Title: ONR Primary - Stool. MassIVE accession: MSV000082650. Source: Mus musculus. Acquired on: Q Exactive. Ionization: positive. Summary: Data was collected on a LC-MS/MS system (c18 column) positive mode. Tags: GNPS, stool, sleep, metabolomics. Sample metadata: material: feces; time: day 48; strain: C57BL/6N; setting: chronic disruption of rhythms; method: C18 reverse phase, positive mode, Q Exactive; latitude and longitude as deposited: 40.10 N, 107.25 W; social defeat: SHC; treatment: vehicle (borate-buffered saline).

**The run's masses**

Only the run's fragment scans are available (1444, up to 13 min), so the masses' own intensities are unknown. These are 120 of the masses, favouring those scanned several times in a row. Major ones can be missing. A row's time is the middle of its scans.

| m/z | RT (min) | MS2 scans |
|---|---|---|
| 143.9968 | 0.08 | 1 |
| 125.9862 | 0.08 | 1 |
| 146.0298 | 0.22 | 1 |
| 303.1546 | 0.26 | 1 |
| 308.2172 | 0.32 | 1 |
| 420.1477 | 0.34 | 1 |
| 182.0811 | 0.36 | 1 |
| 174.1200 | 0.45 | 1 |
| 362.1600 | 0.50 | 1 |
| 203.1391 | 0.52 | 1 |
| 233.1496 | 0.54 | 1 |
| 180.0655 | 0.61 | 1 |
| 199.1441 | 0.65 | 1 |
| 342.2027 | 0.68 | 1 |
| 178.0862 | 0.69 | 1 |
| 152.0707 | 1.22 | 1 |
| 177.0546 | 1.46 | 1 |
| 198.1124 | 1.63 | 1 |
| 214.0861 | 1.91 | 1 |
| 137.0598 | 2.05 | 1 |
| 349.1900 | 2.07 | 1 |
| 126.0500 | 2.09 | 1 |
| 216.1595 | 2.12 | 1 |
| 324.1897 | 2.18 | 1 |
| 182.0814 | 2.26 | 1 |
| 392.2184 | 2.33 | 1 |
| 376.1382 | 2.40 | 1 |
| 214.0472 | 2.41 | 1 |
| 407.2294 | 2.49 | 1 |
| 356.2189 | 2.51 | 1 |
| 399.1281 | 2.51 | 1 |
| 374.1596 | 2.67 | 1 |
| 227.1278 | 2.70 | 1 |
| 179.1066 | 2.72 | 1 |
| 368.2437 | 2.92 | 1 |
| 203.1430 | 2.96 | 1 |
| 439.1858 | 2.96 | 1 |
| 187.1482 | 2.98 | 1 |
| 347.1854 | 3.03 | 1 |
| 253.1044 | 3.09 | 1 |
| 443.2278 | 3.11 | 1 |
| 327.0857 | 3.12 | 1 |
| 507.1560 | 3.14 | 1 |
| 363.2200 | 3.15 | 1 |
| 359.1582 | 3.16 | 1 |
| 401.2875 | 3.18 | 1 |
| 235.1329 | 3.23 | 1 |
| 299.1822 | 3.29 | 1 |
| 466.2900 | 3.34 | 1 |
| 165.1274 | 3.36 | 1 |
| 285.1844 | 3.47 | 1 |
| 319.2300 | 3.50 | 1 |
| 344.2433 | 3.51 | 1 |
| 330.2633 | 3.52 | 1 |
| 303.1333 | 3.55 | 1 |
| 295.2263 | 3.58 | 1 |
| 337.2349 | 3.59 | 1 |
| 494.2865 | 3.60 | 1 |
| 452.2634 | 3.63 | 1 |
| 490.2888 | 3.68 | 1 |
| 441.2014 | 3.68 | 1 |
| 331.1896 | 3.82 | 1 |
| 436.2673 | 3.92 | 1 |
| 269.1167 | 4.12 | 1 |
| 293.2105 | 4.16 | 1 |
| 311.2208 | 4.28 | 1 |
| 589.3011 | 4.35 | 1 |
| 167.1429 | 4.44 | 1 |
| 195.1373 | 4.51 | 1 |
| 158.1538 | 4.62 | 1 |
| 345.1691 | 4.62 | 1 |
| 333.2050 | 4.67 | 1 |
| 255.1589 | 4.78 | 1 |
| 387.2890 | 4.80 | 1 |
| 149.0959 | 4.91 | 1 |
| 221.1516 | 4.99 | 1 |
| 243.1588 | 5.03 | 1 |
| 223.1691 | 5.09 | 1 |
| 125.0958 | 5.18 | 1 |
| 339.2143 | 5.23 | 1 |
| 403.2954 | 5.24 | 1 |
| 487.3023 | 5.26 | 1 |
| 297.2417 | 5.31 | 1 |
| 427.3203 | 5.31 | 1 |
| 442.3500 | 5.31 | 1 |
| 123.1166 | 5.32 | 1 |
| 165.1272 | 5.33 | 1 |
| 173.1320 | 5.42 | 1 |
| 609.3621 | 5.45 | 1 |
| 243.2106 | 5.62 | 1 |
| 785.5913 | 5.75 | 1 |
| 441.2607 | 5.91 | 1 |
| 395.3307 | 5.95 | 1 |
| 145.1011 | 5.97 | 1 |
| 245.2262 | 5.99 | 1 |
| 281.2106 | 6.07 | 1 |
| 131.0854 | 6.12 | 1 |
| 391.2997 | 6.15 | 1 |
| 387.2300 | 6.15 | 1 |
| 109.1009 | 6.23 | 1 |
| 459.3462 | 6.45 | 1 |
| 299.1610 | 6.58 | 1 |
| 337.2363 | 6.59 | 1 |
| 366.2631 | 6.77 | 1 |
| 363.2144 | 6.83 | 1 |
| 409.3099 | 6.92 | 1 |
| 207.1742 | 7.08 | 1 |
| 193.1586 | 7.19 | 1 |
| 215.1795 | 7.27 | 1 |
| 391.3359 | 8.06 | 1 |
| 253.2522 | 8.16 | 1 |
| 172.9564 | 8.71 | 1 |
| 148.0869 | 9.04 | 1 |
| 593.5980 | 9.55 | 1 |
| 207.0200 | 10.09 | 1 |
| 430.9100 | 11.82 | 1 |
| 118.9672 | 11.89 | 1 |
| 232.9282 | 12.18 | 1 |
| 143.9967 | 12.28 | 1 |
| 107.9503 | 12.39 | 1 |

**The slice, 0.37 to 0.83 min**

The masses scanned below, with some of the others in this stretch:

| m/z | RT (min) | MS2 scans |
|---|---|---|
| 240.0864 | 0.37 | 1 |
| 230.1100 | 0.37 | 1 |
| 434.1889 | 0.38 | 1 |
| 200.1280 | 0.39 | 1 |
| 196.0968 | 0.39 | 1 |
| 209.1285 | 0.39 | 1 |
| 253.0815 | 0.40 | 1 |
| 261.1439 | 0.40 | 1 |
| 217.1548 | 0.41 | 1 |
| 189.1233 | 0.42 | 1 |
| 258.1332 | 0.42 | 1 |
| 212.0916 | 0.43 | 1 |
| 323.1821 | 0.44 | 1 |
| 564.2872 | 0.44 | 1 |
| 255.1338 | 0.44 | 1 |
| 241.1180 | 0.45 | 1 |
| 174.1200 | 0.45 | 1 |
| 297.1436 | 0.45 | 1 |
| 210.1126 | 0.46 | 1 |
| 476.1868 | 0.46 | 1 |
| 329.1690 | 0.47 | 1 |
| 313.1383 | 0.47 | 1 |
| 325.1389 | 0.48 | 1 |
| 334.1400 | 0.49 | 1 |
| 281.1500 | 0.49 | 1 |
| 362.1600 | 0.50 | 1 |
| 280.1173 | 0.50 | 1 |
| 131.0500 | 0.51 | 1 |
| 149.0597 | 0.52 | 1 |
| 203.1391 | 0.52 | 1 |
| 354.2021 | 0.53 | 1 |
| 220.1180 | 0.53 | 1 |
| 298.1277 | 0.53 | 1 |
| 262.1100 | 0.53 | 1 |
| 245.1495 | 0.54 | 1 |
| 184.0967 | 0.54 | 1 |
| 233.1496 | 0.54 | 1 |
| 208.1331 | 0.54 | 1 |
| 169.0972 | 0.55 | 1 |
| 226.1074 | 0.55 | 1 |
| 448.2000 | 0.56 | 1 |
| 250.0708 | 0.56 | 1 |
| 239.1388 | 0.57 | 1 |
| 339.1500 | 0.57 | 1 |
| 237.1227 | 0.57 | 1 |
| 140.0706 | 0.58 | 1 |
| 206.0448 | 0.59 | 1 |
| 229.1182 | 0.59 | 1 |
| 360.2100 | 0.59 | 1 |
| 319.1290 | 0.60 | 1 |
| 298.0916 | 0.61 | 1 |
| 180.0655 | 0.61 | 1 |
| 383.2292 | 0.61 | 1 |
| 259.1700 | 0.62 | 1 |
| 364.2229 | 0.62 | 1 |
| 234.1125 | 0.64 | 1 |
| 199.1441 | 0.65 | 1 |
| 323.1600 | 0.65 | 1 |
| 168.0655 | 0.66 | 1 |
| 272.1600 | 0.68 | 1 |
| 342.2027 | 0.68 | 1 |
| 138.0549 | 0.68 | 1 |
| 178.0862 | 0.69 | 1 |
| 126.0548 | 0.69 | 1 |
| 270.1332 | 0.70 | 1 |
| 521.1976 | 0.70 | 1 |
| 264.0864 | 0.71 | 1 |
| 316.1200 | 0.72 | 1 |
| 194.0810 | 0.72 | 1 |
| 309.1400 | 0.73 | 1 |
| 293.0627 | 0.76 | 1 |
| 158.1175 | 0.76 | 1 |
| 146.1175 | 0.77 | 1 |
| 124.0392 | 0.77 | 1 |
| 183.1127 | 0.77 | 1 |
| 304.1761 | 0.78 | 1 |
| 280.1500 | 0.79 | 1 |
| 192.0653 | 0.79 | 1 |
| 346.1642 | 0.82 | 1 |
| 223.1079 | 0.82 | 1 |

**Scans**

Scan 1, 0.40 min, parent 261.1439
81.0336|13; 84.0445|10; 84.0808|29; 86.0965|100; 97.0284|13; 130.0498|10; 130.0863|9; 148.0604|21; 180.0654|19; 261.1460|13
[M+H]+ of C11H20N2O5; probably Leu-Glu, CC(C)CC(N)C(=O)NC(CCC(=O)O)C(=O)O or a near isomer. Confidence 0.76. Likely class: Carboxylic acids and derivatives.
Structure candidates for C11H20N2O5 [M+H]+, most likely first:
  Leu-Glu, CC(C)CC(N)C(=O)NC(CCC(=O)O)C(=O)O (18%)
  Isoleucylglutamate, CCC(C)C(N)C(=O)NC(CCC(=O)O)C(=O)O (4%)
  something else (78%)
Peak formulas, by exact mass:
  81.0336 C5H5O+
  84.0445 C4H6NO+
  84.0808 C5H10N+
  86.0965 C5H12N+
  97.0284 C5H5O2+
  130.0498 C5H8NO3+
  130.0863 C6H12NO2+
  148.0604 C5H10NO4+
  180.0654 C9H10NO3+
  261.1460 C11H21N2O5+ precursor

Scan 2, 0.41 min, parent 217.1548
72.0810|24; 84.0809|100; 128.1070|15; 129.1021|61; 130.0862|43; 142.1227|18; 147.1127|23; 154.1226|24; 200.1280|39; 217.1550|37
[M+H]+ of C10H20N2O3; best candidate, uncertain: Lys-C4:0, CCCC(=O)NC(CCCCN)C(=O)O. Confidence 0.55. Likely class: Carboxylic acids and derivatives.
Structure candidates for C10H20N2O3 [M+H]+, most likely first:
  Lys-C4:0, CCCC(=O)NC(CCCCN)C(=O)O (55%)
  C4:0 N-Acyl Lysine, CCCC(=O)NCCCCC(N)C(=O)O (4%)
  something else (41%)
Peak formulas, by exact mass:
  72.0810 C4H10N+
  84.0809 C5H10N+
  128.1070 C7H14NO+ (loss of C3H7NO2)
  129.1021 C6H13N2O+ (loss of C4H8O2)
  130.0862 C6H12NO2+ (loss of C4H9NO)
  142.1227 C8H16NO+ (loss of C2H5NO2)
  147.1127 C6H15N2O2+ (loss of C4H6O)
  154.1226 C9H16NO+ (loss of CH5NO2)
  200.1280 C10H18NO3+ (loss of NH3)
  217.1550 C10H21N2O3+ precursor

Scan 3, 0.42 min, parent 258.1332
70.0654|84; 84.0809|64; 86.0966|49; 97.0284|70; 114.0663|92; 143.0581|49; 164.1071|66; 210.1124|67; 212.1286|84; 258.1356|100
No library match. Formula: undetermined. Neutral losses: CH2O2 to 212.1286. By mass alone: 164.1071 C10H14NO+, 114.0663 C4H8N3O+, 97.0284 C5H5O2+, 86.0966 C5H12N+, 84.0809 C5H10N+, 70.0654 C4H8N+.

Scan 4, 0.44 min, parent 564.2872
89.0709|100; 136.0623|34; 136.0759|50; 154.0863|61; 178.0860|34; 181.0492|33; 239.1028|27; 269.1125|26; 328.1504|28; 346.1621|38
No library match. Formula candidates: C23H42N5O11+ 0.09. By mass alone: 154.0863 C8H12NO2+, 136.0759 C8H10NO+, 89.0709 C3H9N2O+.

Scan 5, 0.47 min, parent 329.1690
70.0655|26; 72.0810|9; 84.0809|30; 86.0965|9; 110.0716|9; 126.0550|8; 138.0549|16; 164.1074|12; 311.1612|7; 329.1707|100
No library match. Formula candidates: C15H25N2O6+ 0.40. By mass alone: 164.1074 C10H14NO+, 138.0549 C7H8NO2+, 126.0550 C6H8NO2+, 86.0965 C5H12N+, 84.0809 C5H10N+, 72.0810 C4H10N+, 70.0655 C4H8N+.

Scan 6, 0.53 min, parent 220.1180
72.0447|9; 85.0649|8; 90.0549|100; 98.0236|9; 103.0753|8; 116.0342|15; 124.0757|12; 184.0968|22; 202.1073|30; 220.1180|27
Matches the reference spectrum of pantothenic acid. Formula C9H17NO5, ion [M+H]+, structure CC(C)(CO)C(O)C(=O)NCCC(=O)O. Class: Organic oxygen compounds > Organooxygen compounds.
Peak formulas, by exact mass:
  72.0447 C3H6NO+
  85.0649 C5H9O+
  90.0549 C3H8NO2+
  98.0236 C4H4NO2+
  103.0753 C5H11O2+ (*C(O)C(C)(C)CO)
  116.0342 C4H6NO3+ (*C(=O)NCCC(=O)O)
  124.0757 C7H10NO+
  184.0968 C9H14NO3+ (loss of 2 H2O)
  202.1073 C9H16NO4+ (loss of H2O)
  220.1180 C9H18NO5+ precursor

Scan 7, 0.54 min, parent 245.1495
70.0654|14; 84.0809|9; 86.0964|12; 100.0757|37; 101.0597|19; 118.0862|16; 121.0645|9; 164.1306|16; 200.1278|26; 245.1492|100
The ion is C11H21N2O4+. Confidence 1.00. Likely class: Carboxylic acids and derivatives.
Peak formulas, by exact mass:
  70.0654 C4H8N+
  84.0809 C5H10N+
  86.0964 C5H12N+
  100.0757 C5H10NO+
  101.0597 C5H9O2+
  118.0862 C5H12NO2+
  121.0645 C8H9O+
  164.1306 C10H16N2+•
  200.1278 C10H18NO3+ (loss of CH3NO)
  245.1492 C11H21N2O4+ precursor

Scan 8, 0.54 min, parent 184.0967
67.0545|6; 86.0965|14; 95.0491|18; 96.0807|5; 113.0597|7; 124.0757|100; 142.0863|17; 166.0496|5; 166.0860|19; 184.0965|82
Elutes with scan 6, and the two masses fit one molecule, C9H17NO5, as [M+H]+ there and [M+H-2H2O]+ here. That would make the ion C9H14NO3+.
Peak formulas, by exact mass:
  67.0545 C5H7+
  86.0965 C5H12N+ (loss of C4H2O3)
  95.0491 C6H7O+ (loss of C3H7NO2)
  96.0807 C6H10N+ (loss of C3H4O3)
  113.0597 C6H9O2+ (loss of C3H5NO)
  124.0757 C7H10NO+ (loss of C2H4O2)
  142.0863 C7H12NO2+ (loss of C2H2O)
  166.0860 C9H12NO2+ (loss of H2O)
  184.0965 C9H14NO3+ precursor

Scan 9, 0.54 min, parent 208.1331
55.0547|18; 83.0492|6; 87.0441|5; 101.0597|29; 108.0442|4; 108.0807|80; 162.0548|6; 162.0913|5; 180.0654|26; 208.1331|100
The ion is C12H18NO2+. Confidence 1.00.
Peak formulas, by exact mass:
  55.0547 C4H7+
  83.0492 C5H7O+
  87.0441 C4H7O2+
  101.0597 C5H9O2+
  108.0442 C6H6NO+
  108.0807 C7H10N+
  162.0913 C10H12NO+ (loss of C2H6O)
  208.1331 C12H18NO2+ precursor

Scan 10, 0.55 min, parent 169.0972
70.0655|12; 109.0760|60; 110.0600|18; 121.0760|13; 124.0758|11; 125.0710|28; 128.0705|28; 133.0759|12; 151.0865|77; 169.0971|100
The ion is C8H13N2O2+. Confidence 0.99.
Peak formulas, by exact mass:
  70.0655 C4H8N+ (loss of C4H5NO2)
  109.0760 C6H9N2+ (loss of C2H4O2)
  110.0600 C6H8NO+ (loss of C2H5NO)
  121.0760 C7H9N2+ (loss of CH4O2)
  124.0758 C7H10NO+ (loss of CH3NO)
  125.0710 C6H9N2O+ (loss of C2H4O)
  128.0705 C6H10NO2+ (loss of C2H3N)
  133.0759 C8H9N2+ (loss of 2 H2O)
  151.0865 C8H11N2O+ (loss of H2O)
  169.0971 C8H13N2O2+ precursor

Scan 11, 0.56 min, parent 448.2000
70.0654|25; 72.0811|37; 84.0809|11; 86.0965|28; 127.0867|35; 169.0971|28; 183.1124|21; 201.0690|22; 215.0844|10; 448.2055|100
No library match. Formula candidates: C21H30N5O4S+ 0.19. By mass alone: 169.0971 C8H13N2O2+, 127.0867 C6H11N2O+, 86.0965 C5H12N+, 84.0809 C5H10N+, 72.0811 C4H10N+, 70.0654 C4H8N+.

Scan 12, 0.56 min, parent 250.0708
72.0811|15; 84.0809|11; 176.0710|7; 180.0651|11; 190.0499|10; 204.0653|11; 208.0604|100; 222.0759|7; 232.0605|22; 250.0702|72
Likely formula C12H11NO5 ([M+H]+, ion C12H12NO5+). Confidence 0.80.
Peak formulas, by exact mass:
  176.0710 C10H10NO2+ (loss of C2H2O3)
  180.0651 C9H10NO3+ (loss of C3H2O2)
  190.0499 C10H8NO3+ (loss of C2H4O2)
  204.0653 C11H10NO3+ (loss of CH2O2)
  208.0604 C10H10NO4+ (loss of C2H2O)
  222.0759 C11H12NO4+ (loss of CO)
  232.0605 C12H10NO4+ (loss of H2O)
  250.0702 C12H12NO5+ precursor

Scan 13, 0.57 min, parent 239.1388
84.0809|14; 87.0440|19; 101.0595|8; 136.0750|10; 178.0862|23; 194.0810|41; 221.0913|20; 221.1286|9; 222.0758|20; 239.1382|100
The ion is C12H19N2O3+. Confidence 0.99.
Structure candidates for C12H18N2O3 [M+H]+, most likely first:
  NCCCNC(Cc1ccc(O)cc1)C(=O)O (37%)
  6-amino-2-(4-hydroxyanilino)hexanoic acid, NCCCCC(Nc1ccc(O)cc1)C(=O)O (7%)
  something else (56%)
Peak formulas, by exact mass:
  84.0809 C5H10N+
  87.0440 C4H7O2+
  101.0595 C5H9O2+
  136.0750 C8H10NO+
  178.0862 C10H12NO2+ (loss of C2H7NO)
  194.0810 C10H12NO3+ (loss of C2H7N)
  221.1286 C12H17N2O2+ (loss of H2O)
  239.1382 C12H19N2O3+ precursor

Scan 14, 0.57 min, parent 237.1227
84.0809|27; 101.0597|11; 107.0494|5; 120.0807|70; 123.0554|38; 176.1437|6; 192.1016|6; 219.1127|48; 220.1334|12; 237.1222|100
Likely formula C12H16N2O3 ([M+H]+, ion C12H17N2O3+). Confidence 0.74.
Peak formulas, by exact mass:
  84.0809 C5H10N+
  101.0597 C5H9O2+
  107.0494 C7H7O+
  120.0807 C8H10N+
  123.0554 C6H7N2O+
  192.1016 C11H14NO2+ (loss of CH3NO)
  219.1127 C12H15N2O2+ (loss of H2O)
  237.1222 C12H17N2O3+ precursor

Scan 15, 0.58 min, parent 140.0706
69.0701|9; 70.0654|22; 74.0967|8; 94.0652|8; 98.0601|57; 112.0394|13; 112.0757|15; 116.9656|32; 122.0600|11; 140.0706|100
The ion is C7H10NO2+. Confidence 0.92.
Peak formulas, by exact mass:
  69.0701 C5H9+ (loss of C2HNO2)
  70.0654 C4H8N+ (loss of C3H2O2)
  94.0652 C6H8N+ (loss of CH2O2)
  98.0601 C5H8NO+ (loss of C2H2O)
  112.0394 C5H6NO2+ (loss of C2H4)
  112.0757 C6H10NO+ (loss of CO)
  122.0600 C7H8NO+ (loss of H2O)
  140.0706 C7H10NO2+ precursor

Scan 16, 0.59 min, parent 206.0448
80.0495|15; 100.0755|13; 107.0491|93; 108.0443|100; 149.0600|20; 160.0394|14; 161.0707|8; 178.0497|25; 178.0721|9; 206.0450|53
Best ion formula, uncertain: C10H8NO4+. Confidence 0.88.
Structure candidates for C10H7NO4 [M+H]+, most likely first:
  xanthurenic acid, O=C(O)c1cc(O)c2cccc(O)c2n1 (42%)
  something else (58%)
Peak formulas, by exact mass:
  107.0491 C7H7O+ (loss of C3HNO3)
  108.0443 C6H6NO+ (loss of C4H2O3)
  160.0394 C9H6NO2+ (loss of CH2O2)
  178.0497 C9H8NO3+ (loss of CO)
  206.0450 C10H8NO4+ precursor

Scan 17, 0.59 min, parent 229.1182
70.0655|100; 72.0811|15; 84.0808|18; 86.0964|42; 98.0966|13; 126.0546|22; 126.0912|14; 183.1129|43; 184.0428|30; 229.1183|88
Likely formula C10H16N2O4 ([M+H]+, ion C10H17N2O4+). Confidence 0.91. Likely class: Carboxylic acids and derivatives.
Peak formulas, by exact mass:
  70.0655 C4H8N+
  72.0811 C4H10N+
  84.0808 C5H10N+
  86.0964 C5H12N+
  98.0966 C6H12N+
  126.0546 C6H8NO2+
  126.0912 C7H12NO+
  183.1129 C9H15N2O2+ (loss of CH2O2)
  229.1183 C10H17N2O4+ precursor

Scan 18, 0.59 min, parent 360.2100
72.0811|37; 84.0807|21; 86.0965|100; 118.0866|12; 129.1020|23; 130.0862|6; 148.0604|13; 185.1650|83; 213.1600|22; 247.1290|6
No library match. Formula candidates: C20H30N3OS+ 0.23. By mass alone: 148.0604 C5H10NO4+, 130.0862 C6H12NO2+, 129.1020 C6H13N2O+, 118.0866 C5H12NO2+, 86.0965 C5H12N+, 84.0807 C5H10N+, 72.0811 C4H10N+.

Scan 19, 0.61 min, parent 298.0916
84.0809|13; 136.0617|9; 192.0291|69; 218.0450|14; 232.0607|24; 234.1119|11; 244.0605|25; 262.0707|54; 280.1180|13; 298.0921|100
Likely formula C13H15NO7 ([M+H]+, ion C13H16NO7+). Confidence 0.83.
Peak formulas, by exact mass:
  84.0809 C5H10N+
  192.0291 C9H6NO4+
  218.0450 C11H8NO4+
  232.0607 C12H10NO4+
  244.0605 C13H10NO4+ (loss of 3 H2O)
  262.0707 C13H12NO5+ (loss of 2 H2O)
  298.0921 C13H16NO7+ precursor

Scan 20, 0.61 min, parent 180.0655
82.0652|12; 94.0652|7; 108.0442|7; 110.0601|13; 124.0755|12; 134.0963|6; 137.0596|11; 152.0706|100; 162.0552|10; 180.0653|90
The ion is C9H10NO3+. Confidence 0.99.
Peak formulas, by exact mass:
  82.0652 C5H8N+ (loss of C4H2O3)
  94.0652 C6H8N+ (loss of C3H2O3)
  108.0442 C6H6NO+ (loss of C3H4O2)
  110.0601 C6H8NO+ (loss of C3H2O2)
  124.0755 C7H10NO+ (loss of C2O2)
  137.0596 C8H9O2+ (loss of HNCO)
  152.0706 C8H10NO2+ (loss of CO)
  162.0552 C9H8NO2+ (loss of H2O)
  180.0653 C9H10NO3+ precursor

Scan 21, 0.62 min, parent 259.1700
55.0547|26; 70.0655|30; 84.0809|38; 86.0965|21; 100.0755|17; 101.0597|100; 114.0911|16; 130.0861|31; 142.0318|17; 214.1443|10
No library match. Formula: undetermined. By mass alone: 101.0597 C5H9O2+, 86.0965 C5H12N+, 84.0809 C5H10N+, 70.0655 C4H8N+, 55.0547 C4H7+.

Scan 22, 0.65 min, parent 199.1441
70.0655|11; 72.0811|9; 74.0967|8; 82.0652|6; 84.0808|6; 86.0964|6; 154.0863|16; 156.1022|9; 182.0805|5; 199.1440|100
Best ion formula, uncertain: C10H19N2O2+. Confidence 0.72.
Peak formulas, by exact mass:
  70.0655 C4H8N+
  72.0811 C4H10N+
  74.0967 C4H12N+
  82.0652 C5H8N+
  84.0808 C5H10N+
  86.0964 C5H12N+
  154.0863 C8H12NO2+ (loss of C2H7N)
  156.1022 C8H14NO2+ (loss of C2H5N)
  199.1440 C10H19N2O2+ precursor

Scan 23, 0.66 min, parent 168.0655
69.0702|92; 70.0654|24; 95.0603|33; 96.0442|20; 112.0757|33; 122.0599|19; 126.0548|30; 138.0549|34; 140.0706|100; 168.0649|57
The ion is C8H10NO3+. Confidence 0.99.
Peak formulas, by exact mass:
  69.0702 C5H9+ (loss of C3HNO3)
  70.0654 C4H8N+ (loss of C4H2O3)
  96.0442 C5H6NO+ (loss of C3H4O2)
  112.0757 C6H10NO+ (loss of C2O2)
  122.0599 C7H8NO+ (loss of CH2O2)
  126.0548 C6H8NO2+ (loss of C2H2O)
  138.0549 C7H8NO2+ (loss of CH2O)
  140.0706 C7H10NO2+ (loss of CO)
  168.0649 C8H10NO3+ precursor

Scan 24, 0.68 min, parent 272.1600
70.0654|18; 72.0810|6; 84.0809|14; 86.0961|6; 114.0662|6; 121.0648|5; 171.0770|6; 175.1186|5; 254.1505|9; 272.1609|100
Best ion formula, uncertain: C12H22N3O4+. Confidence 0.75.
Peak formulas, by exact mass:
  70.0654 C4H8N+
  72.0810 C4H10N+
  84.0809 C5H10N+
  86.0961 C5H12N+
  114.0662 C4H8N3O+
  121.0648 C8H9O+
  171.0770 C7H11N2O3+
  254.1505 C12H20N3O3+ (loss of H2O)
  272.1609 C12H22N3O4+ precursor

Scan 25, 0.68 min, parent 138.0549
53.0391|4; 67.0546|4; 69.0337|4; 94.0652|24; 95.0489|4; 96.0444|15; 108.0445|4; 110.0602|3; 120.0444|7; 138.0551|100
The ion is C7H8NO2+. Confidence 1.00.
Peak formulas, by exact mass:
  53.0391 C4H5+ (loss of C3H3NO2)
  67.0546 C5H7+ (loss of C2HNO2)
  69.0337 C4H5O+ (loss of C3H3NO)
  94.0652 C6H8N+ (loss of CO2)
  95.0489 C6H7O+ (loss of HNCO)
  96.0444 C5H6NO+ (loss of C2H2O)
  108.0445 C6H6NO+ (loss of CH2O)
  110.0602 C6H8NO+ (loss of CO)
  120.0444 C7H6NO+ (loss of H2O)
  138.0551 C7H8NO2+ precursor

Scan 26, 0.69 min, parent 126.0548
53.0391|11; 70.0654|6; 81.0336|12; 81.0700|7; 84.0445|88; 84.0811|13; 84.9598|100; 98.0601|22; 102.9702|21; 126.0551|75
Best ion formula, uncertain: C6H8NO2+.

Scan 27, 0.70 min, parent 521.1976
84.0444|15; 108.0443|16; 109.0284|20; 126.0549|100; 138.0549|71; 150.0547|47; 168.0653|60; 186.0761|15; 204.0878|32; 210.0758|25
(DAG)(NAM)-None, CC(=O)NC1C(OC2C(CO)OC(O)C(NC(C)=O)C2OC(C)C(=O)O)OC(COC(C)=O)C(O)C1O or a close isomer (C21H34N2O14, [M+H-H2O]+). Confidence 0.91. Likely class: Organooxygen compounds.
Structure candidates for C21H34N2O14 [M+H-H2O]+, most likely first:
  (DAG)(NAM)-None, CC(=O)NC1C(OC2C(CO)OC(O)C(NC(C)=O)C2OC(C)C(=O)O)OC(COC(C)=O)C(O)C1O (23%)
  (NAG)(DAM)-None, CC(=O)NC1C(OC2C(COC(C)=O)OC(O)C(NC(C)=O)C2OC(C)C(=O)O)OC(CO)C(O)C1O (7%)
  CC(=O)NC1C(O)OC(CO)C(OC2OC(COC(C)=O)C(O)C(OC(C)C(=O)O)C2NC(C)=O)C1O (in silico) (4%)
  something else (66%)
Peak formulas, by exact mass:
  84.0444 C4H6NO+
  108.0443 C6H6NO+
  109.0284 C6H5O2+
  126.0549 C6H8NO2+
  138.0549 C7H8NO2+
  150.0547 C8H8NO2+
  168.0653 C8H10NO3+
  186.0761 C8H12NO4+
  210.0758 C10H12NO4+

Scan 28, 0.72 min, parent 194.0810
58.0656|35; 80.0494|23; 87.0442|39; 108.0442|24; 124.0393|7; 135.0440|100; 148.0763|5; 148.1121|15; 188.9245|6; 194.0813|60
The ion is C10H12NO3+. Confidence 0.99.
Peak formulas, by exact mass:
  58.0656 C3H8N+
  80.0494 C5H6N+
  87.0442 C4H7O2+
  108.0442 C6H6NO+ (loss of C4H6O2)
  124.0393 C6H6NO2+ (loss of C4H6O)
  135.0440 C8H7O2+ (loss of C2H5NO)
  148.0763 C9H10NO+ (loss of CH2O2)
  194.0813 C10H12NO3+ precursor

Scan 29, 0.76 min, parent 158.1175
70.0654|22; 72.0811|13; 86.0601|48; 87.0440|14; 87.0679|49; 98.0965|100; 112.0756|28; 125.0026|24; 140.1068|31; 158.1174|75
The ion is C8H16NO2+. Confidence 0.99.
Peak formulas, by exact mass:
  70.0654 C4H8N+ (loss of C4H8O2)
  72.0811 C4H10N+ (loss of C4H6O2)
  86.0601 C4H8NO+ (loss of C4H8O)
  87.0440 C4H7O2+ (loss of C4H9N)
  98.0965 C6H12N+ (loss of C2H4O2)
  112.0756 C6H10NO+ (loss of C2H6O)
  140.1068 C8H14NO+ (loss of H2O)
  158.1174 C8H16NO2+ precursor

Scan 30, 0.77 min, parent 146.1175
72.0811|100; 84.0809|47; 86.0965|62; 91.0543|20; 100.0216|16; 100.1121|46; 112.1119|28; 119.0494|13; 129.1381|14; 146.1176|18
The ion is C7H16NO2+. Confidence 1.00. Likely class: Carboxylic acids and derivatives.
Peak formulas, by exact mass:
  72.0811 C4H10N+ (loss of C3H6O2)
  84.0809 C5H10N+ (loss of C2H6O2)
  86.0965 C5H12N+ (loss of C2H4O2)
  100.1121 C6H14N+ (loss of CH2O2)
  146.1176 C7H16NO2+ precursor

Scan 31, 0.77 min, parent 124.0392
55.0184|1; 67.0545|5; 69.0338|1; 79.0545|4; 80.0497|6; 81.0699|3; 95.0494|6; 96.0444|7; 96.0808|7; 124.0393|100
Likely formula C6H5NO2 ([M+H]+, ion C6H6NO2+).

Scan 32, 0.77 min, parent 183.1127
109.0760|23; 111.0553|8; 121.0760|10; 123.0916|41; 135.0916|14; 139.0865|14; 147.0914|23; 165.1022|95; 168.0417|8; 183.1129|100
The ion is C9H15N2O2+. Confidence 0.99.
Peak formulas, by exact mass:
  109.0760 C6H9N2+ (loss of C3H6O2)
  111.0553 C5H7N2O+ (loss of C4H8O)
  121.0760 C7H9N2+ (loss of C2H6O2)
  123.0916 C7H11N2+ (loss of C2H4O2)
  135.0916 C8H11N2+ (loss of CH4O2)
  139.0865 C7H11N2O+ (loss of C2H4O)
  147.0914 C9H11N2+ (loss of 2 H2O)
  165.1022 C9H13N2O+ (loss of H2O)
  183.1129 C9H15N2O2+ precursor

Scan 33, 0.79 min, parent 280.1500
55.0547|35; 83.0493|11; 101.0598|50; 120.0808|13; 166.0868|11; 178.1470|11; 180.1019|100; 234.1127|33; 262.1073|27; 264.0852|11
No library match. Formula: undetermined. By mass alone: 101.0598 C5H9O2+, 83.0493 C5H7O+, 55.0547 C4H7+.

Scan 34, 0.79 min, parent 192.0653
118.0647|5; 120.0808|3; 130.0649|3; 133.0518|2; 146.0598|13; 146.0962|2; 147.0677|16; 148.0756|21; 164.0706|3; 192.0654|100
Likely formula C10H9NO3 ([M+H]+, ion C10H10NO3+). Confidence 0.96.
Peak formulas, by exact mass:
  118.0647 C8H8N+ (loss of C2H2O3)
  120.0808 C8H10N+ (loss of C2O3)
  130.0649 C9H8N+ (loss of CH2O3)
  146.0598 C9H8NO+ (loss of CH2O2)
  147.0677 C9H9NO+•
  148.0756 C9H10NO+ (loss of CO2)
  164.0706 C9H10NO2+ (loss of CO)
  192.0654 C10H10NO3+ precursor

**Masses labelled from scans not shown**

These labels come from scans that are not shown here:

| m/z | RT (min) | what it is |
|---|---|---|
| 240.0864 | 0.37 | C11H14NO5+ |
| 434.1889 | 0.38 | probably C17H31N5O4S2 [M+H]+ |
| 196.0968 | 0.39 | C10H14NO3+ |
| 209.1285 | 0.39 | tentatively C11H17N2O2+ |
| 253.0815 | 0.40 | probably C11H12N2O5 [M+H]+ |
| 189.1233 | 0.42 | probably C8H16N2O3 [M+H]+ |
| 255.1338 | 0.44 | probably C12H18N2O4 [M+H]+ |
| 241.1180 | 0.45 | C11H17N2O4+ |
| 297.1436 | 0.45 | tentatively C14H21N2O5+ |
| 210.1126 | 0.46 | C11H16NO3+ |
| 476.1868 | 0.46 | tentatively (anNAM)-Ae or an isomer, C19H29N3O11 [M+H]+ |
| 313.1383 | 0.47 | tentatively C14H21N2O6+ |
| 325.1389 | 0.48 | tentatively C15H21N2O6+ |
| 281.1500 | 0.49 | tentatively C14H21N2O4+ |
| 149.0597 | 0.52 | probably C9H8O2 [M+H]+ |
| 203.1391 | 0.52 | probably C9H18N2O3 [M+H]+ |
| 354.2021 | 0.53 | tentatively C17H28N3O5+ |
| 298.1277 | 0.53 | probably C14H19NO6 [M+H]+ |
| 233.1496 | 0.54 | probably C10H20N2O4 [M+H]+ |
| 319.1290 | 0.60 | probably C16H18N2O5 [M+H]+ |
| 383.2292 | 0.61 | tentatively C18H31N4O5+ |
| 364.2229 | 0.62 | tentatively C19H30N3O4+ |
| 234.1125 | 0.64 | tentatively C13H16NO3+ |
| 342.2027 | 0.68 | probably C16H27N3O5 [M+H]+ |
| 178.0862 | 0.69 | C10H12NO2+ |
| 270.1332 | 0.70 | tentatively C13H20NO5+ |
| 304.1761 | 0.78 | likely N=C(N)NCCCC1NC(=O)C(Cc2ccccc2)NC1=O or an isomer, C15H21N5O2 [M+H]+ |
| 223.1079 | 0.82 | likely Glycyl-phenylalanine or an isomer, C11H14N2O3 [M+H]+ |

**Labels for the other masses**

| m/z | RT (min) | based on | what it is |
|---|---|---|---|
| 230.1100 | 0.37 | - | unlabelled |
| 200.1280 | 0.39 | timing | probably [M+H-NH3]+ of the molecule that gives 217.1548 (tentatively Lys-C4:0) |
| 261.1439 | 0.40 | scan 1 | likely Leu-Glu or an isomer, C11H20N2O5 [M+H]+ |
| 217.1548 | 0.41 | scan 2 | tentatively Lys-C4:0, C10H20N2O3 [M+H]+ |
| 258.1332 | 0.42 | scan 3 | unlabelled |
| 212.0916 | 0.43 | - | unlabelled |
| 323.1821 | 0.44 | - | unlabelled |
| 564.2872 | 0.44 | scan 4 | unlabelled |
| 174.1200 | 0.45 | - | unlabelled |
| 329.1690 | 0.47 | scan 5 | unlabelled |
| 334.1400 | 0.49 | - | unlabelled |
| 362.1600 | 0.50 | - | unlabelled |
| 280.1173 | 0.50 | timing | probably [M+H-H2O]+ of the molecule that gives 298.1277 (C14H19NO6) |
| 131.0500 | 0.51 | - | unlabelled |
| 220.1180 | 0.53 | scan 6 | putatively pantothenic acid, C9H17NO5 [M+H]+ |
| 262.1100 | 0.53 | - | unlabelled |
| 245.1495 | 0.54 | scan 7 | C11H21N2O4+ |
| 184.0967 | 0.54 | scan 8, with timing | probably [M+H-2H2O]+ of the molecule that gives 220.1180 (putatively pantothenic acid) |
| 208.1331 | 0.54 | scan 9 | C12H18NO2+ |
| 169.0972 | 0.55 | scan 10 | C8H13N2O2+ |
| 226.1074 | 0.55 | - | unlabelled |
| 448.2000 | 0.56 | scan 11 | unlabelled |
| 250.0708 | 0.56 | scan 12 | probably C12H11NO5 [M+H]+ |
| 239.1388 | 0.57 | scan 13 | C12H19N2O3+ |
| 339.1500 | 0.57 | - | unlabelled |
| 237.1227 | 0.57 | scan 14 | probably C12H16N2O3 [M+H]+ |
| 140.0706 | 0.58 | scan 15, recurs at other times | C7H10NO2+ (perhaps background, or a peak's tail) |
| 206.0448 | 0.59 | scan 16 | tentatively C10H8NO4+ |
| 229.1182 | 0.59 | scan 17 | probably C10H16N2O4 [M+H]+ |
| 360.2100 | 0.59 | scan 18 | unlabelled |
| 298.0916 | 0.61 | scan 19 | probably C13H15NO7 [M+H]+ |
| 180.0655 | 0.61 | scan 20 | C9H10NO3+ |
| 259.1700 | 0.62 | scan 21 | unlabelled |
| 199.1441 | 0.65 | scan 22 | tentatively C10H19N2O2+ |
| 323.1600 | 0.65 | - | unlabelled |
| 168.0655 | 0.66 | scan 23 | C8H10NO3+ |
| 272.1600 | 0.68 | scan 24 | tentatively C12H22N3O4+ |
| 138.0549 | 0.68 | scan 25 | C7H8NO2+ |
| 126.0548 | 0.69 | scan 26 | tentatively C6H8NO2+ |
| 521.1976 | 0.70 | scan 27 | (DAG)(NAM)-None or an isomer, C21H34N2O14 [M+H-H2O]+ |
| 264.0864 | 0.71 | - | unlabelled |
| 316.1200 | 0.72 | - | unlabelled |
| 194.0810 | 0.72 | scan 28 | C10H12NO3+ |
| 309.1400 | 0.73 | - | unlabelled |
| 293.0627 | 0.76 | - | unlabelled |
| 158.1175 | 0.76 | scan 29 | C8H16NO2+ |
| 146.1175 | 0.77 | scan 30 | C7H16NO2+ |
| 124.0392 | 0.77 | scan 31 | probably C6H5NO2 [M+H]+ |
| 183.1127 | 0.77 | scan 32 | C9H15N2O2+ |
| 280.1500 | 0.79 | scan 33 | unlabelled |
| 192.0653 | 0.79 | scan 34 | probably C10H9NO3 [M+H]+ |
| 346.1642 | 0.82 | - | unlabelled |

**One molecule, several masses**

- At 0.41 min, 2 masses probably come from one molecule, tentatively Lys-C4:0 (C10H20N2O3): 217.1548 [M+H]+ and 200.1280 [M+H-NH3]+.
- At 0.53 min, 2 masses probably come from one molecule, putatively pantothenic acid (C9H17NO5): 220.1180 [M+H]+ and 184.0967 [M+H-2H2O]+.
- At 0.53 min, 2 masses probably come from one molecule, C14H19NO6: 298.1277 [M+H]+ and 280.1173 [M+H-H2O]+.